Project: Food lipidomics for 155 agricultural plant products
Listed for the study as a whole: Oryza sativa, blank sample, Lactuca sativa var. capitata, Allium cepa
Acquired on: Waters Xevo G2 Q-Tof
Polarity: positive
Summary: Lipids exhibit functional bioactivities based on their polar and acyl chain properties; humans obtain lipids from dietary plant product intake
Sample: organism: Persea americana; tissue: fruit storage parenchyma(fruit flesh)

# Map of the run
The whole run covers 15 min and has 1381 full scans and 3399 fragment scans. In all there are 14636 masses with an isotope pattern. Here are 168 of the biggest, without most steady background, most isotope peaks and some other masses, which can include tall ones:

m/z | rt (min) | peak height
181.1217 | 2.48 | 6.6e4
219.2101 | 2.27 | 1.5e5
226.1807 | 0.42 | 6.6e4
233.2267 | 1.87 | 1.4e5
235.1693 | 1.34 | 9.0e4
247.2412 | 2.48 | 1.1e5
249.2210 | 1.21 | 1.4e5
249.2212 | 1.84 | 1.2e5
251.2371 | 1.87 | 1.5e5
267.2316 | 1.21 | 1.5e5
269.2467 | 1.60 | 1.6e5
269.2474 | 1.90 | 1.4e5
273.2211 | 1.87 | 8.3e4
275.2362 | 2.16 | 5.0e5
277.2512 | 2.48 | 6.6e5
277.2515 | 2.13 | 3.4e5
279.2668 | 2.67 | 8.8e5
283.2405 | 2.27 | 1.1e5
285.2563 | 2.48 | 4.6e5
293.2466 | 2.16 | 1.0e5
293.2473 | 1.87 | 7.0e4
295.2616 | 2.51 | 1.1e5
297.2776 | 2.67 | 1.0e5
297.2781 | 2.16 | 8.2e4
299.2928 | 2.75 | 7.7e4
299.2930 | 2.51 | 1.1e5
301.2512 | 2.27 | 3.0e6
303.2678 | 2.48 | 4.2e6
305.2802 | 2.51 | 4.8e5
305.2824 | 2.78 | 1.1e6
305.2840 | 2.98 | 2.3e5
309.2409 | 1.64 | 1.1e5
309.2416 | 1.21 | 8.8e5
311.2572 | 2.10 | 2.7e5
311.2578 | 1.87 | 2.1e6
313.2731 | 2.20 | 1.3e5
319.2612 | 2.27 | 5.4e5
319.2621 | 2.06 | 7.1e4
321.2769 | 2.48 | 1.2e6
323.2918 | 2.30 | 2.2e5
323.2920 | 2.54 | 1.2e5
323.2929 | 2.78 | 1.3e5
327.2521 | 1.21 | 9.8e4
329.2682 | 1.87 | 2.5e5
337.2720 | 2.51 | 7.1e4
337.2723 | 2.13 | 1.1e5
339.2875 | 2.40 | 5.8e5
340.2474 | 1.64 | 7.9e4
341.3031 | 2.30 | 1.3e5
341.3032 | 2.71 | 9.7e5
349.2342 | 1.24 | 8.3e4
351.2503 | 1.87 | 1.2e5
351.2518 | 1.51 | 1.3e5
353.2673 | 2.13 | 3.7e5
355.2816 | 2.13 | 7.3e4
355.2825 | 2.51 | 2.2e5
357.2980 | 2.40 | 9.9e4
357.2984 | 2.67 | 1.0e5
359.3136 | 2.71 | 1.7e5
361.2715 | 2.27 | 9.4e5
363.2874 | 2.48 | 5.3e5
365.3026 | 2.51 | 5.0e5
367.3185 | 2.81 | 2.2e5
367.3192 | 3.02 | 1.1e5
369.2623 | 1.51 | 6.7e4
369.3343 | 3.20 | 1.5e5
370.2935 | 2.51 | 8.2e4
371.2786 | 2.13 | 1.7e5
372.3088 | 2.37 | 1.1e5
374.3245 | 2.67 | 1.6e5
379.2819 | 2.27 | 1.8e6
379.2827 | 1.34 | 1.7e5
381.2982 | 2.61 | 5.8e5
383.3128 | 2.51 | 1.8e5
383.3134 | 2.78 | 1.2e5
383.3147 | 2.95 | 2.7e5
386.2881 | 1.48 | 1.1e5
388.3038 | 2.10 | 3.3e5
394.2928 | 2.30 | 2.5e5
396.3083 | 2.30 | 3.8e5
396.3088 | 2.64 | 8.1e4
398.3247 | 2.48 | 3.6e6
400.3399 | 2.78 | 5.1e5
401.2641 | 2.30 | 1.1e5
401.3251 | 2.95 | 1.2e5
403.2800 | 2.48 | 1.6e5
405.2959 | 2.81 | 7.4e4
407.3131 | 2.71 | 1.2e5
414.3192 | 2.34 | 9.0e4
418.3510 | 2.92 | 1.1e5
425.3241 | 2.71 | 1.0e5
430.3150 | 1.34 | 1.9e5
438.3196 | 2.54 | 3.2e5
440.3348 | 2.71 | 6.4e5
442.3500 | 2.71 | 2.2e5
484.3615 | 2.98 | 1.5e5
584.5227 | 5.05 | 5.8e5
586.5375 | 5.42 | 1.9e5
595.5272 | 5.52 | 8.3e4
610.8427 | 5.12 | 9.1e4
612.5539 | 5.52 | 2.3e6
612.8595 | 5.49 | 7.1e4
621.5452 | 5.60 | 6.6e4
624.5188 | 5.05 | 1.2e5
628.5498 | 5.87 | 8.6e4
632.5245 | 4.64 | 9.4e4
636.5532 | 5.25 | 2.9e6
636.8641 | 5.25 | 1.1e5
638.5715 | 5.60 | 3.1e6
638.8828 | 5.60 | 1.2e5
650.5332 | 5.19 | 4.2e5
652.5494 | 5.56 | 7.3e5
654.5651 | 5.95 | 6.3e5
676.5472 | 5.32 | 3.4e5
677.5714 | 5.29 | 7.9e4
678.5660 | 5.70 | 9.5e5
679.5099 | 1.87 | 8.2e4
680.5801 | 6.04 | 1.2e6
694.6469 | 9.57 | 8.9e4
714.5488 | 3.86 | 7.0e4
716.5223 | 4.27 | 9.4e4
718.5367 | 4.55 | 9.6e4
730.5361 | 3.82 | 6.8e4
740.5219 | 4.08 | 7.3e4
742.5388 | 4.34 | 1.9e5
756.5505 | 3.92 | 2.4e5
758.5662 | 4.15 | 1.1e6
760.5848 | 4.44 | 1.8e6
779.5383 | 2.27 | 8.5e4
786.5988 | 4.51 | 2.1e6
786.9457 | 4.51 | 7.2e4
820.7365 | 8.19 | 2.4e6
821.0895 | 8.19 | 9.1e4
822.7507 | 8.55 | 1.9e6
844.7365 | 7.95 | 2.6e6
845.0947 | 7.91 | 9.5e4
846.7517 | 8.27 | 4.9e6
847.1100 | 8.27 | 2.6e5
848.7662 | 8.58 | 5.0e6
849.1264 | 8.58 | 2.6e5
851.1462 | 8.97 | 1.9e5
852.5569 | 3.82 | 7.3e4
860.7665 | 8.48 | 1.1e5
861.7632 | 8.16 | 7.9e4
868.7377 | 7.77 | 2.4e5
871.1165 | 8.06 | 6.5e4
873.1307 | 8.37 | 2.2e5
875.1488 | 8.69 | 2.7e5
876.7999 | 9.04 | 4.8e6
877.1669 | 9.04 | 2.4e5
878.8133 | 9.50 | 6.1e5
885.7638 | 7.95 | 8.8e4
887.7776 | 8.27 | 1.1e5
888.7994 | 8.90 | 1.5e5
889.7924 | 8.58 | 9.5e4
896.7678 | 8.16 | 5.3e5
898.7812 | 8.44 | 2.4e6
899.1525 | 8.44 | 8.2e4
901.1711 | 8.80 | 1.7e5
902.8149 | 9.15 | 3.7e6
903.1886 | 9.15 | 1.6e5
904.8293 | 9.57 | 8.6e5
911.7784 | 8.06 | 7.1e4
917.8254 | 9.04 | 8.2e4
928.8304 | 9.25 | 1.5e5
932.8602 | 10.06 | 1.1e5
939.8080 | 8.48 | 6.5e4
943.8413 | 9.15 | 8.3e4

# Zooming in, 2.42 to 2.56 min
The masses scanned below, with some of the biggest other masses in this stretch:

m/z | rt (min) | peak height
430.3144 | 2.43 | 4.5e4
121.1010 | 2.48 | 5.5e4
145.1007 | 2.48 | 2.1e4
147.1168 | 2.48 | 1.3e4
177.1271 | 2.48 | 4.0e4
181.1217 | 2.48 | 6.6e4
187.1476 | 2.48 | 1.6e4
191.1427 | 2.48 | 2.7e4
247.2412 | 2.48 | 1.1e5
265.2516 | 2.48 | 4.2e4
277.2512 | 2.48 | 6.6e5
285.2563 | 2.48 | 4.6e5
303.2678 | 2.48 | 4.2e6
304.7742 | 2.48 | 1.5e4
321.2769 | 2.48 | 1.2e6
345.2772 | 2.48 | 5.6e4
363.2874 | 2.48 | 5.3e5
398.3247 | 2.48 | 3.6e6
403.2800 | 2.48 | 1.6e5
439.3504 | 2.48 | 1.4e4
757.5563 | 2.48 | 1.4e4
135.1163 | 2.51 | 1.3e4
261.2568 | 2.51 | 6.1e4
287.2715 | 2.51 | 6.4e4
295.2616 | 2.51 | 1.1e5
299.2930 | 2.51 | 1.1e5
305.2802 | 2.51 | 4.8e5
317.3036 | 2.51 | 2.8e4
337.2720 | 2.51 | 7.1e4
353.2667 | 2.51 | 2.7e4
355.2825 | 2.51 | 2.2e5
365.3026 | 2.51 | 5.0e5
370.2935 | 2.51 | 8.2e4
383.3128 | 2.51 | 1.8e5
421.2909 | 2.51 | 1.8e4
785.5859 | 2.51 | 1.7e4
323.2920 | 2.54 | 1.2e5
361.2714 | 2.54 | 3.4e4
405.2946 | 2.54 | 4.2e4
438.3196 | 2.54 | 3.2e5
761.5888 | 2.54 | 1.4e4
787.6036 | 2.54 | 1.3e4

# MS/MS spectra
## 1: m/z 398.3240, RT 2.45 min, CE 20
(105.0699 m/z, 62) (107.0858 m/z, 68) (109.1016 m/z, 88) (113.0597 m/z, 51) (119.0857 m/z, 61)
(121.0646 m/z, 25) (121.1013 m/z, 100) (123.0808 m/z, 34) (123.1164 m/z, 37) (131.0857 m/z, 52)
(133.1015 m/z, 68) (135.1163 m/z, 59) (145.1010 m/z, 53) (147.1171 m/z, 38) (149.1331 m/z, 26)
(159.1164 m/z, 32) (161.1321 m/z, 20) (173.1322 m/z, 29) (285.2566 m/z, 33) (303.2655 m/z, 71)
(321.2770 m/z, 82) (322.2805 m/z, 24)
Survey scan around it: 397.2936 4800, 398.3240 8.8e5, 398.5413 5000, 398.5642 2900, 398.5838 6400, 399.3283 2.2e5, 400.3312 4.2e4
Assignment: C23H44NO4+; most likely C23H40O4 as [M+NH4]+. No structure assigned.
Peak assignments: 321.2770 C21H37O2+ (C2H7NO2 lost) | 285.2566 C21H33+ | 173.1322 C13H17+ | 161.1321 C12H17+ | 159.1164 C12H15+ | 149.1331 C11H17+ | 147.1171 C11H15+ | 145.1010 C11H13+ | 133.1015 C10H13+ | 131.0857 C10H11+ | 123.0808 C8H11O+ | 121.0646 C8H9O+ | 119.0857 C9H11+ | 113.0597 C6H9O2+ | 109.1016 C8H13+ | 107.0858 C8H11+ | 105.0699 C8H9+

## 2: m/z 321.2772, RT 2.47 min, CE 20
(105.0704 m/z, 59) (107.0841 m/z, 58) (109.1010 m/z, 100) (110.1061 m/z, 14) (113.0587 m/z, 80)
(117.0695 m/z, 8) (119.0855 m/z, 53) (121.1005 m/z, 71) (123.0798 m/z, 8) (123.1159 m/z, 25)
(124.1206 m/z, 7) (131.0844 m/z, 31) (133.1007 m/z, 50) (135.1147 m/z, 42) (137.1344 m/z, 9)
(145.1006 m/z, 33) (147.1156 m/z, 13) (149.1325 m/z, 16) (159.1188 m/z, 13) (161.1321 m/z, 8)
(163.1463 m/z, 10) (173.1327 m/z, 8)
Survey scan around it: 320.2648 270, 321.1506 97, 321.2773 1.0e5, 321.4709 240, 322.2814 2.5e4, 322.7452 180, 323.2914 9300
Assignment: Appears at about the same time as scan 1, which has this ion among its fragments, so it may be a piece broken off in the ion source. Without that clue: Ion formula C21H37O2+; adduct and structure open.
Peak assignments: 173.1327 C13H17+ | 161.1321 C12H17+ | 149.1325 C11H17+ | 145.1006 C11H13+ | 133.1007 C10H13+ | 123.0798 C8H11O+ | 119.0855 C9H11+ | 117.0695 C9H9+ | 113.0587 C6H9O2+ | 109.1010 C8H13+ | 105.0704 C8H9+

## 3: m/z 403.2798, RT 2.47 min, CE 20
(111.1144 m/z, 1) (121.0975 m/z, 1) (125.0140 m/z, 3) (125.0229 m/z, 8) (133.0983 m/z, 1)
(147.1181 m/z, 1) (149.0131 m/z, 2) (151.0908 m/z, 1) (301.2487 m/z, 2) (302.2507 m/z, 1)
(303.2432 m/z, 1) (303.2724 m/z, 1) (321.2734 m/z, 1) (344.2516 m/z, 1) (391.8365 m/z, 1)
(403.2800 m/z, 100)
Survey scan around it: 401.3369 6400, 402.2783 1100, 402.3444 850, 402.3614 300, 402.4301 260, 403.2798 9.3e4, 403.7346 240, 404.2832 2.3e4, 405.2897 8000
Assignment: Comes out with scan 1, and the two masses fit one molecule, C23H40O4, as [M+NH4]+ there and [M+Na]+ here. The ion is then C23H40NaO4+.
Peak assignments: 403.2800 precursor | 301.2487 C19H34NaO+ | 125.0229 C6H5O3+

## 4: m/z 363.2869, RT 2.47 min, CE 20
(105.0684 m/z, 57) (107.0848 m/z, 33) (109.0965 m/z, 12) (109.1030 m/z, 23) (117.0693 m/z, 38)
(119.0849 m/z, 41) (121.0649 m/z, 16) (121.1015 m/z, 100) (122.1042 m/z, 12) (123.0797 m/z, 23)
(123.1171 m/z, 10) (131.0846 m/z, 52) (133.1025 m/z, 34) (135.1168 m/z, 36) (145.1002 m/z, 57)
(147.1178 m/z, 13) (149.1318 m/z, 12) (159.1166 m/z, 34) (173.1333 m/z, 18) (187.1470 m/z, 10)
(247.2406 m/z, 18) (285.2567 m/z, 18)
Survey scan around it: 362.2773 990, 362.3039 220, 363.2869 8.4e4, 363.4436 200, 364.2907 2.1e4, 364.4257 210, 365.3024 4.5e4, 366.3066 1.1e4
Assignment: Elutes with scan 1, and together they fit one molecule, C23H40O4, as [M+NH4]+ there and [M+H-H2O]+ here. The ion is then C23H39O3+.
Peak assignments: 285.2567 C21H33+ (C2H6O3 lost) | 247.2406 C18H31+ | 187.1470 C14H19+ | 173.1333 C13H17+ | 159.1166 C12H15+ | 149.1318 C11H17+ | 147.1178 C11H15+ | 145.1002 C11H13+ | 131.0846 C10H11+ | 123.0797 C8H11O+ | 121.0649 C8H9O+ | 119.0849 C9H11+ | 117.0693 C9H9+ | 107.0848 C8H11+

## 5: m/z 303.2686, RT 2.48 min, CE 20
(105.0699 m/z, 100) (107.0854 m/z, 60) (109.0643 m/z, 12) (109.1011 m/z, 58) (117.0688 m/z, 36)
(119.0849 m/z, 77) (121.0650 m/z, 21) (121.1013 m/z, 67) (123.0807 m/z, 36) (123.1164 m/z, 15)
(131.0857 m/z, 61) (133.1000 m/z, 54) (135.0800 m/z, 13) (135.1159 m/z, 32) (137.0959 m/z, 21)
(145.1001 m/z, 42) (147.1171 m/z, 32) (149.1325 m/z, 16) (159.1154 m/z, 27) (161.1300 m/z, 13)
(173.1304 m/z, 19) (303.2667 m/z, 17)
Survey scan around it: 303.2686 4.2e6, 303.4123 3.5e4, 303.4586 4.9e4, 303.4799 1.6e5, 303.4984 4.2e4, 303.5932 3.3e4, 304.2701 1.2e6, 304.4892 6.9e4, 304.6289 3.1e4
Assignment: Ion formula C21H35O+; adduct and structure open.
Peak assignments: 303.2667 precursor | 149.1325 C11H17+ | 147.1171 C11H15+ | 137.0959 C9H13O+ | 135.0800 C9H11O+ | 131.0857 C10H11+ | 123.0807 C8H11O+ | 121.0650 C8H9O+ | 119.0849 C9H11+ | 109.1011 C8H13+ | 109.0643 C7H9O+ | 107.0854 C8H11+ | 105.0699 C8H9+

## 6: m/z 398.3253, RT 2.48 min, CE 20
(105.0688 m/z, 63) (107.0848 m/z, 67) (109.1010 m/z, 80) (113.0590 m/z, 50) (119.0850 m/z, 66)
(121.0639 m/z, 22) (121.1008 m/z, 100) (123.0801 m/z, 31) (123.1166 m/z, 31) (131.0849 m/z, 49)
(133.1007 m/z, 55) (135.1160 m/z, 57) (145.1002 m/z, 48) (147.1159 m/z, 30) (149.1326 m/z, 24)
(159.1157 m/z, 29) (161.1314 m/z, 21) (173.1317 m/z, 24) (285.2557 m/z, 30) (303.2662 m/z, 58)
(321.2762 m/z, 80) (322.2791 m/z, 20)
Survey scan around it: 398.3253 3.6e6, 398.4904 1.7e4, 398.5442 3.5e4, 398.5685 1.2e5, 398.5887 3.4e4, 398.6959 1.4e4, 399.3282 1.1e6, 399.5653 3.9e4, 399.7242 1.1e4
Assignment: C23H44NO4+; most likely C23H40O4 as [M+NH4]+. No structure assigned.
Peak assignments: 303.2662 C21H35O+ | 173.1317 C13H17+ | 161.1314 C12H17+ | 149.1326 C11H17+ | 147.1159 C11H15+ | 145.1002 C11H13+ | 133.1007 C10H13+ | 131.0849 C10H11+ | 123.0801 C8H11O+ | 121.0639 C8H9O+ | 119.0850 C9H11+ | 113.0590 C6H9O2+ | 109.1010 C8H13+ | 107.0848 C8H11+

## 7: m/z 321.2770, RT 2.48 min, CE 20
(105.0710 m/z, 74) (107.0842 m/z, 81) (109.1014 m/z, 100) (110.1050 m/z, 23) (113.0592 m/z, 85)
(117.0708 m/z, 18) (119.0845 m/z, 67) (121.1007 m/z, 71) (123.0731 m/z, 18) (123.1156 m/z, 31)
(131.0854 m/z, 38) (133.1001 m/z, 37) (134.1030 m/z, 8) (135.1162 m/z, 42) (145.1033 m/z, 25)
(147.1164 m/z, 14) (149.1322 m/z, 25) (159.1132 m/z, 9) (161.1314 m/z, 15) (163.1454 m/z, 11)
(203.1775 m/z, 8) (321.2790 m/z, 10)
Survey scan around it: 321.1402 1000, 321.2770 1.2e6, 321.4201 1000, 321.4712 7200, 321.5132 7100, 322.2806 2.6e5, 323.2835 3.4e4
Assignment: Appears at about the same time as scan 1, which has this ion among its fragments, so it may be a piece broken off in the ion source. Without that clue: Ion formula C21H37O2+; adduct and structure open.
Peak assignments: 321.2790 precursor | 161.1314 C12H17+ | 149.1322 C11H17+ | 147.1164 C11H15+ | 133.1001 C10H13+ | 131.0854 C10H11+ | 119.0845 C9H11+ | 117.0708 C9H9+ | 113.0592 C6H9O2+ | 109.1014 C8H13+ | 105.0710 C8H9+

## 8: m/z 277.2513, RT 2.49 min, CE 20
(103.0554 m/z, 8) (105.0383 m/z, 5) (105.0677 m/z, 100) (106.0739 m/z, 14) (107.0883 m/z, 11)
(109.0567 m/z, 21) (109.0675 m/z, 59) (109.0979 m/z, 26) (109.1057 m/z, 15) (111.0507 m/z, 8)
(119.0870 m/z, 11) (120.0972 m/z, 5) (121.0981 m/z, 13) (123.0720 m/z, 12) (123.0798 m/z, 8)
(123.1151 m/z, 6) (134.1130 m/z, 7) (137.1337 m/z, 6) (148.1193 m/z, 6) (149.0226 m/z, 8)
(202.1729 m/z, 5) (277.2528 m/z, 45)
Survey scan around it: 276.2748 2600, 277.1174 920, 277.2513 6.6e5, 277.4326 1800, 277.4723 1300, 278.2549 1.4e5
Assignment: Tentative composition C19H33O+. This scan alone may not settle the call. Much of the strong signal is not assigned to this ion.

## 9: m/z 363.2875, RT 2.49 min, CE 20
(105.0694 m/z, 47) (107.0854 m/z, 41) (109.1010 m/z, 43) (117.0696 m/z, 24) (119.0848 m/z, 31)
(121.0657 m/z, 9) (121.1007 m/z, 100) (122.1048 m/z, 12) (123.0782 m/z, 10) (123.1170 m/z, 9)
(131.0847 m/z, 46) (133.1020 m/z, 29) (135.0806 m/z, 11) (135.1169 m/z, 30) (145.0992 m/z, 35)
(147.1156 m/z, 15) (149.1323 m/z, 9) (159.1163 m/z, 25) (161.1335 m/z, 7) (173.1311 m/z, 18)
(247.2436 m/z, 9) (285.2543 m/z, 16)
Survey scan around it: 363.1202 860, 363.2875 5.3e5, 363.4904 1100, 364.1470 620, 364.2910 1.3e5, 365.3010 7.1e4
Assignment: Appears at about the same time as scan 1, and together they fit one molecule, C23H40O4, as [M+NH4]+ there and [M+H-H2O]+ here. So this ion is probably C23H39O3+.
Peak assignments: 247.2436 C18H31+ | 161.1335 C12H17+ | 159.1163 C12H15+ | 149.1323 C11H17+ | 135.0806 C9H11O+ | 133.1020 C10H13+ | 131.0847 C10H11+ | 121.0657 C8H9O+ | 119.0848 C9H11+ | 117.0696 C9H9+ | 109.1010 C8H13+ | 107.0854 C8H11+ | 105.0694 C8H9+

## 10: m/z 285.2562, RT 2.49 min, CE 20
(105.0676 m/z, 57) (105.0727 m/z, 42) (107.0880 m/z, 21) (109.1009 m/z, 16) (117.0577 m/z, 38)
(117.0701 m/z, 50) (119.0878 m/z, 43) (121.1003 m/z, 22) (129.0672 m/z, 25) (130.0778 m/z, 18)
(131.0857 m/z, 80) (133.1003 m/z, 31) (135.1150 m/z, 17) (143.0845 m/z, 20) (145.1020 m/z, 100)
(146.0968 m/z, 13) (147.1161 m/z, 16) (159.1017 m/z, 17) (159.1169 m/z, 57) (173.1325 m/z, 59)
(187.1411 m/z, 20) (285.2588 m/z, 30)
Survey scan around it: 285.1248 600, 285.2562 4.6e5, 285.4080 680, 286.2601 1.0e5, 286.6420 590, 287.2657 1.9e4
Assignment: Appears at about the same time as scan 1, which has this ion among its fragments, so it may be a piece broken off in the ion source. Without that clue: Ion formula C21H33+; adduct and structure open.
Peak assignments: 285.2588 precursor | 173.1325 C13H17+ | 159.1169 C12H15+ | 147.1161 C11H15+ | 145.1020 C11H13+ | 143.0845 C11H11+ | 133.1003 C10H13+ | 131.0857 C10H11+ | 130.0778 C10H10+• | 117.0701 C9H9+ | 109.1009 C8H13+

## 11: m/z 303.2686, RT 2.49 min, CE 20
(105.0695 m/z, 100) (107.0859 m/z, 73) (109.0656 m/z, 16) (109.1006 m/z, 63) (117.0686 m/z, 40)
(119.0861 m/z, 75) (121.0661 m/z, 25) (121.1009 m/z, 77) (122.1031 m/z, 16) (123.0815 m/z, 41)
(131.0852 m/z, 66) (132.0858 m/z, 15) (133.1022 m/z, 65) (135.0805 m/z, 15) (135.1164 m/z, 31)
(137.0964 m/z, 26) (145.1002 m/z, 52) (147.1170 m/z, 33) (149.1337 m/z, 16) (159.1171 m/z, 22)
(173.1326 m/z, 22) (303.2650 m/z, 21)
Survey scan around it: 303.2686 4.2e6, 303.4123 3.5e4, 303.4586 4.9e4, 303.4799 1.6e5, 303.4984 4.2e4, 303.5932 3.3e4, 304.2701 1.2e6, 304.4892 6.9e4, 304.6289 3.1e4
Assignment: Comes out with scan 6, whose fragments include this mass, so it may be a piece broken off in the ion source. Going by this scan only: Ion formula C21H35O+; adduct and structure open.
Peak assignments: 303.2650 precursor | 173.1326 C13H17+ | 159.1171 C12H15+ | 147.1170 C11H15+ | 145.1002 C11H13+ | 137.0964 C9H13O+ | 135.0805 C9H11O+ | 133.1022 C10H13+ | 131.0852 C10H11+ | 123.0815 C8H11O+ | 119.0861 C9H11+ | 109.1006 C8H13+ | 109.0656 C7H9O+ | 107.0859 C8H11+ | 105.0695 C8H9+

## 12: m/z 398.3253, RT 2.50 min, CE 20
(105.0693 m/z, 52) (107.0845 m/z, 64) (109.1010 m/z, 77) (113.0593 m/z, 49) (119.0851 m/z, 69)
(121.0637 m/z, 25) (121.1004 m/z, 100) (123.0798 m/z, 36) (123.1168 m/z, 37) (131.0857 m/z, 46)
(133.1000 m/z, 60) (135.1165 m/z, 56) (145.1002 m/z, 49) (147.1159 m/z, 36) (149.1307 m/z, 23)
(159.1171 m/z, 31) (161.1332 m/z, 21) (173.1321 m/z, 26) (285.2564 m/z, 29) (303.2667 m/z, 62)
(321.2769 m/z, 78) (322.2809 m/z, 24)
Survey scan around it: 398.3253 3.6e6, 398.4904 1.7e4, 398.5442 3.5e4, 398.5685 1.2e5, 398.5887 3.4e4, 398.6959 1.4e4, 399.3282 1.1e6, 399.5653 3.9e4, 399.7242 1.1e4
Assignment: C23H44NO4+; most likely C23H40O4 as [M+NH4]+. No structure assigned.
Peak assignments: 321.2769 C21H37O2+ (C2H7NO2 lost) | 303.2667 C21H35O+ | 285.2564 C21H33+ | 173.1321 C13H17+ | 161.1332 C12H17+ | 159.1171 C12H15+ | 147.1159 C11H15+ | 145.1002 C11H13+ | 131.0857 C10H11+ | 123.0798 C8H11O+ | 121.0637 C8H9O+ | 119.0851 C9H11+ | 113.0593 C6H9O2+ | 109.1010 C8H13+ | 107.0845 C8H11+ | 105.0693 C8H9+

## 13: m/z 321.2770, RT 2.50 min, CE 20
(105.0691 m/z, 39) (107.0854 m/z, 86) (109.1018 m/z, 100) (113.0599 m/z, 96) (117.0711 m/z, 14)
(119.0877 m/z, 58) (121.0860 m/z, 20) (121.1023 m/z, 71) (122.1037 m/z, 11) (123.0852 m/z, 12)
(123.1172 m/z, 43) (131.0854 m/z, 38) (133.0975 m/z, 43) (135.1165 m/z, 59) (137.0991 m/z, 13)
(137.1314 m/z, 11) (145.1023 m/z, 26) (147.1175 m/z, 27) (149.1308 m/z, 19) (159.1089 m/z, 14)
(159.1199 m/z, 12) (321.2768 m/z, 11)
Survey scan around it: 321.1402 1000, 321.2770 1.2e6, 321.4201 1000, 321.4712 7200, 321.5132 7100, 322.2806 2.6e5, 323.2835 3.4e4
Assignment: Comes out with scan 1, which has this ion among its fragments, so it may be a piece formed before the scan. Without that clue: Ion formula C21H37O2+; adduct and structure open.
Peak assignments: 321.2768 precursor | 147.1175 C11H15+ | 145.1023 C11H13+ | 131.0854 C10H11+ | 113.0599 C6H9O2+ | 109.1018 C8H13+ | 107.0854 C8H11+ | 105.0691 C8H9+

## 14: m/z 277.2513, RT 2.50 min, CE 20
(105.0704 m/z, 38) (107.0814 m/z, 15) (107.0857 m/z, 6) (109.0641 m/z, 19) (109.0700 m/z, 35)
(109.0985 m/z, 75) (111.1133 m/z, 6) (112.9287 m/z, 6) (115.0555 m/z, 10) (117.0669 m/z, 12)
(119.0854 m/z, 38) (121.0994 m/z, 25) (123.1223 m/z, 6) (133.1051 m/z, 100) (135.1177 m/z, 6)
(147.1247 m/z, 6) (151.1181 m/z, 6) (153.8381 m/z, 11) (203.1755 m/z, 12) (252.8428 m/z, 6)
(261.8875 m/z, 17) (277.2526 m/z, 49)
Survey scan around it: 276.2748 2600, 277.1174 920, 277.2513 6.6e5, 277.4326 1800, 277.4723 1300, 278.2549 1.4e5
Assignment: Tentative composition C19H33O+. Much of the strong signal is not assigned to this ion.

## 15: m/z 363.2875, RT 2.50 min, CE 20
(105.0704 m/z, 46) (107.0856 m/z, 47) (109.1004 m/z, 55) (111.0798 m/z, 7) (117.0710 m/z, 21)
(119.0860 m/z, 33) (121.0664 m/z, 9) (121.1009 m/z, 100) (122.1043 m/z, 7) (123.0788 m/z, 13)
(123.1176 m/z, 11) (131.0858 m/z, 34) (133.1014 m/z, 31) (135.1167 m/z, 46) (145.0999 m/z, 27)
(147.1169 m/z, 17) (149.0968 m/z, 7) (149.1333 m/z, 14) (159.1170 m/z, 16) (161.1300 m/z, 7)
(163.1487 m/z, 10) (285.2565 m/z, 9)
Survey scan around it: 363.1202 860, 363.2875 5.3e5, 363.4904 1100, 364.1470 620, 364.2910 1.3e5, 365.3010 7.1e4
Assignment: Appears at about the same time as scan 1, and the two masses fit one molecule, C23H40O4, as [M+NH4]+ there and [M+H-H2O]+ here. The ion is then C23H39O3+.
Peak assignments: 285.2565 C21H33+ (C2H6O3 lost) | 163.1487 C12H19+ | 159.1170 C12H15+ | 149.1333 C11H17+ | 149.0968 C10H13O+ | 147.1169 C11H15+ | 133.1014 C10H13+ | 131.0858 C10H11+ | 119.0860 C9H11+ | 111.0798 C7H11O+ | 109.1004 C8H13+ | 107.0856 C8H11+ | 105.0704 C8H9+

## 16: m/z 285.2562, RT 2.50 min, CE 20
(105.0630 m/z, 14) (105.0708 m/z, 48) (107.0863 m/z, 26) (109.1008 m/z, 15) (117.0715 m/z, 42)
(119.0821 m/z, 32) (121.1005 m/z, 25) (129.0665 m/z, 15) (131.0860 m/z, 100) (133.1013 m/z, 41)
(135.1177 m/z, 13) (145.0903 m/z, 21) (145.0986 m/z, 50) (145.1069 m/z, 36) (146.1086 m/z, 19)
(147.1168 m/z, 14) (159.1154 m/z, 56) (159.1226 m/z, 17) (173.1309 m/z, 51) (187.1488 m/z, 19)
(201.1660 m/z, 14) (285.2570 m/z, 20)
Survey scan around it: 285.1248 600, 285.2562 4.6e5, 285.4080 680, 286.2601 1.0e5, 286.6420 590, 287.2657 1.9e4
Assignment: Appears at about the same time as scan 1, whose fragments include this mass, so it may be a piece broken off in the ion source. From this scan alone: Ion formula C21H33+; adduct and structure open. Another ion of the same compound would help confirm this.

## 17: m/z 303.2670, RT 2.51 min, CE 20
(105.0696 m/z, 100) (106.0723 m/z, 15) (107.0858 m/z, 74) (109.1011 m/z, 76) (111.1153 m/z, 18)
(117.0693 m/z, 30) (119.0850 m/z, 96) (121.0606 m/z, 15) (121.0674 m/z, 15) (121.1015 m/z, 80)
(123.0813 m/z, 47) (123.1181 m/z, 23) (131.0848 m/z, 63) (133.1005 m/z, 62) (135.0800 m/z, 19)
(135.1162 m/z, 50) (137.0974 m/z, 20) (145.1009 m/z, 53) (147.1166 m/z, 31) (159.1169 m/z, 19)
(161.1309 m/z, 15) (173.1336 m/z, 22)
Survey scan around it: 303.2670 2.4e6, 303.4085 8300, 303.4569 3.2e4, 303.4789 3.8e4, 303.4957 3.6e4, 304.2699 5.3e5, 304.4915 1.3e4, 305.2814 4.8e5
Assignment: Appears at about the same time as scan 6, which has this ion among its fragments, so it may be a piece formed before the scan. Without that clue: Ion formula C21H35O+; adduct and structure open.
Peak assignments: 173.1336 C13H17+ | 159.1169 C12H15+ | 147.1166 C11H15+ | 145.1009 C11H13+ | 135.0800 C9H11O+ | 133.1005 C10H13+ | 131.0848 C10H11+ | 123.0813 C8H11O+ | 119.0850 C9H11+ | 117.0693 C9H9+ | 109.1011 C8H13+ | 107.0858 C8H11+ | 105.0696 C8H9+

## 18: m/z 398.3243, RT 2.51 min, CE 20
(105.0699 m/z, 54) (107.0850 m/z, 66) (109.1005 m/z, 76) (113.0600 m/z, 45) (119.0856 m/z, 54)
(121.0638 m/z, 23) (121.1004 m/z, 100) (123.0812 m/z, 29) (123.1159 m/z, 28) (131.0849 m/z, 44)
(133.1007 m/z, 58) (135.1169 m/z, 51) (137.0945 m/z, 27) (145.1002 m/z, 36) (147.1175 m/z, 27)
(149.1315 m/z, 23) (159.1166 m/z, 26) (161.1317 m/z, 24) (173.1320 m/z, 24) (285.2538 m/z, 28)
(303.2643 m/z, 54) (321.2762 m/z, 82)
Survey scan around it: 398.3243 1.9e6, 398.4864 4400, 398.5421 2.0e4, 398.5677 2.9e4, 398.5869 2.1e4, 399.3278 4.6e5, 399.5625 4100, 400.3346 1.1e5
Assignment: C23H44NO4+; most likely C23H40O4 as [M+NH4]+. No structure assigned.
Peak assignments: 173.1320 C13H17+ | 161.1317 C12H17+ | 159.1166 C12H15+ | 149.1315 C11H17+ | 147.1175 C11H15+ | 145.1002 C11H13+ | 133.1007 C10H13+ | 131.0849 C10H11+ | 123.0812 C8H11O+ | 121.0638 C8H9O+ | 119.0856 C9H11+ | 113.0600 C6H9O2+ | 109.1005 C8H13+ | 107.0850 C8H11+ | 105.0699 C8H9+

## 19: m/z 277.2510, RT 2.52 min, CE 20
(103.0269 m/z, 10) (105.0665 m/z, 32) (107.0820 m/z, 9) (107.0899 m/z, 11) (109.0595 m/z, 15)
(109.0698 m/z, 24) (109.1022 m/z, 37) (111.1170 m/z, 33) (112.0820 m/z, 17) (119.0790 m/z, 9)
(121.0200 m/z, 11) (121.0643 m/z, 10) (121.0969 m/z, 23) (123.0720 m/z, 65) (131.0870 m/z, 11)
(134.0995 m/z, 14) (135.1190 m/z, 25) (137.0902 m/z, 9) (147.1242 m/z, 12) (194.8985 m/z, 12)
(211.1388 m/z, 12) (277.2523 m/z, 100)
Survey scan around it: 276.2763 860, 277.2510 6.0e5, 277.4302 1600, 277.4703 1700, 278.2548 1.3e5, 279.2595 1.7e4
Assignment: Tentative composition C19H33O+. This scan alone may not settle the call. Much of the strong signal is not assigned to this ion.

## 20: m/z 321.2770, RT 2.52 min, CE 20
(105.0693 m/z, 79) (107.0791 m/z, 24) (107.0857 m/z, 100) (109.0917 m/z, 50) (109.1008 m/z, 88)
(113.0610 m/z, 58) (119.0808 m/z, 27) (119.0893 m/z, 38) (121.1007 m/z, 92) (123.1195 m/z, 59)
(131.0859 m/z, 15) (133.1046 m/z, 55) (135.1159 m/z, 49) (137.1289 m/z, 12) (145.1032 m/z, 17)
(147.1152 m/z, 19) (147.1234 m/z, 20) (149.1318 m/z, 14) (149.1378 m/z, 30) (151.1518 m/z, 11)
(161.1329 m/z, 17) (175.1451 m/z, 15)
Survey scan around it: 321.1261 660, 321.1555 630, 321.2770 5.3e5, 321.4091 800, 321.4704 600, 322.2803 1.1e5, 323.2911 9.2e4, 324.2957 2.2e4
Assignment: Comes out with scan 1, whose fragments include this mass, so it may be a piece formed before the scan. Going by this scan only: Tentative composition C21H37O2+. Possibly formed in the source.
Peak assignments: 161.1329 C12H17+ | 149.1318 C11H17+ | 131.0859 C10H11+ | 109.1008 C8H13+ | 107.0857 C8H11+ | 105.0693 C8H9+

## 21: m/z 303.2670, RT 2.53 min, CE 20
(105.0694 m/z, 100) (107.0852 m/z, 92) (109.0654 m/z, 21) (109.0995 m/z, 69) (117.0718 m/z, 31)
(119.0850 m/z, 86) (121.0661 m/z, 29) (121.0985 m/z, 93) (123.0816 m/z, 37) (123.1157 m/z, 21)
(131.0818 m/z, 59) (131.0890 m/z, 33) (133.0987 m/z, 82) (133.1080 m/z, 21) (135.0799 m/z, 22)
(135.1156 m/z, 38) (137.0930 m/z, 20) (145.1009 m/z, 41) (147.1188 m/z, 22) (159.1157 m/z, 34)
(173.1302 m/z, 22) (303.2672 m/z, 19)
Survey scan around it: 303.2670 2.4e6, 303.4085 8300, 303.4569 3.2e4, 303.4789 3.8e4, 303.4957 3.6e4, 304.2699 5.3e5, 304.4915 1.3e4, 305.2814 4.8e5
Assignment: Appears at about the same time as scan 6, which has this ion among its fragments, so it may be a piece broken off in the ion source. From this scan alone: Tentative composition C21H35O+. Possibly formed in the source. Much of the strong signal is not assigned to this ion.

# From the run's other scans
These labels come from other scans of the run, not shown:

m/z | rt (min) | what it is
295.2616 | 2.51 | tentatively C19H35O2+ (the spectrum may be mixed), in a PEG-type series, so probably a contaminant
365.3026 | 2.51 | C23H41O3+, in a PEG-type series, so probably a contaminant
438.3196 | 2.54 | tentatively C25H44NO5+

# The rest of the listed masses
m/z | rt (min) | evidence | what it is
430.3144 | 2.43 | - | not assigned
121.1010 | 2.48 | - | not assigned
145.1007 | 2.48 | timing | probably an in-source fragment of the molecule that gives 398.3247 (C23H40O4)
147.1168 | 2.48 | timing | probably an in-source fragment of the molecule that gives 398.3247 (C23H40O4)
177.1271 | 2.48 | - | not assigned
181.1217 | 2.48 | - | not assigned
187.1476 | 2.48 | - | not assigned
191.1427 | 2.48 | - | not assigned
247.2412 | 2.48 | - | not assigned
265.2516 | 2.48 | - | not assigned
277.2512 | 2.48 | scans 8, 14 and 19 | tentatively C19H33O+ (the spectrum may be mixed), in a PEG-type series, so probably a contaminant
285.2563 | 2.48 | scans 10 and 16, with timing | C21H33+, probably an in-source fragment of the molecule that gives 398.3247 (C23H40O4)
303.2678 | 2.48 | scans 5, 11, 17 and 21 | C21H35O+
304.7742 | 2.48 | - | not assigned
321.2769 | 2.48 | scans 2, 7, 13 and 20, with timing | C21H37O2+, probably an in-source fragment of the molecule that gives 398.3247 (C23H40O4)
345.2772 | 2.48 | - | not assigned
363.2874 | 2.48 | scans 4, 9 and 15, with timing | probably [M+H-H2O]+ of the molecule that gives 398.3247 (C23H40O4)
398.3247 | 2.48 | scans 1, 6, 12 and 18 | probably C23H40O4 [M+NH4]+
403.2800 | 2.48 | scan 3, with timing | probably [M+Na]+ of the molecule that gives 398.3247 (C23H40O4)
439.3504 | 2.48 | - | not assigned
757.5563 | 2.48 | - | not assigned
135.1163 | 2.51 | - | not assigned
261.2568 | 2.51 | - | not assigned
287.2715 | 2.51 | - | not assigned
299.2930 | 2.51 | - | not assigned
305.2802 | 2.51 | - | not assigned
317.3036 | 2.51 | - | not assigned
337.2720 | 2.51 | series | probably a PEG-type polymer or detergent, one of a series with steps of C2H4O
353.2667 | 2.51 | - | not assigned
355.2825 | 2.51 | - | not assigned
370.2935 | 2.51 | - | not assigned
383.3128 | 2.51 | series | probably a PEG-type polymer or detergent, one of a series with steps of C2H4O
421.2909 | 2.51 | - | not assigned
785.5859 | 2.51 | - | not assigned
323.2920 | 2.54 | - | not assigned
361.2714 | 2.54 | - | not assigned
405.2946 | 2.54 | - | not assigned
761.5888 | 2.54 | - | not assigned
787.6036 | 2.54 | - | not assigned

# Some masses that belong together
- At 2.48 min, 7 masses probably come from one molecule, C23H40O4: 398.3247 [M+NH4]+, 403.2800 [M+Na]+, 363.2874 [M+H-H2O]+, 145.1007 fragment, 147.1168 fragment, 285.2563 fragment and 321.2769 fragment.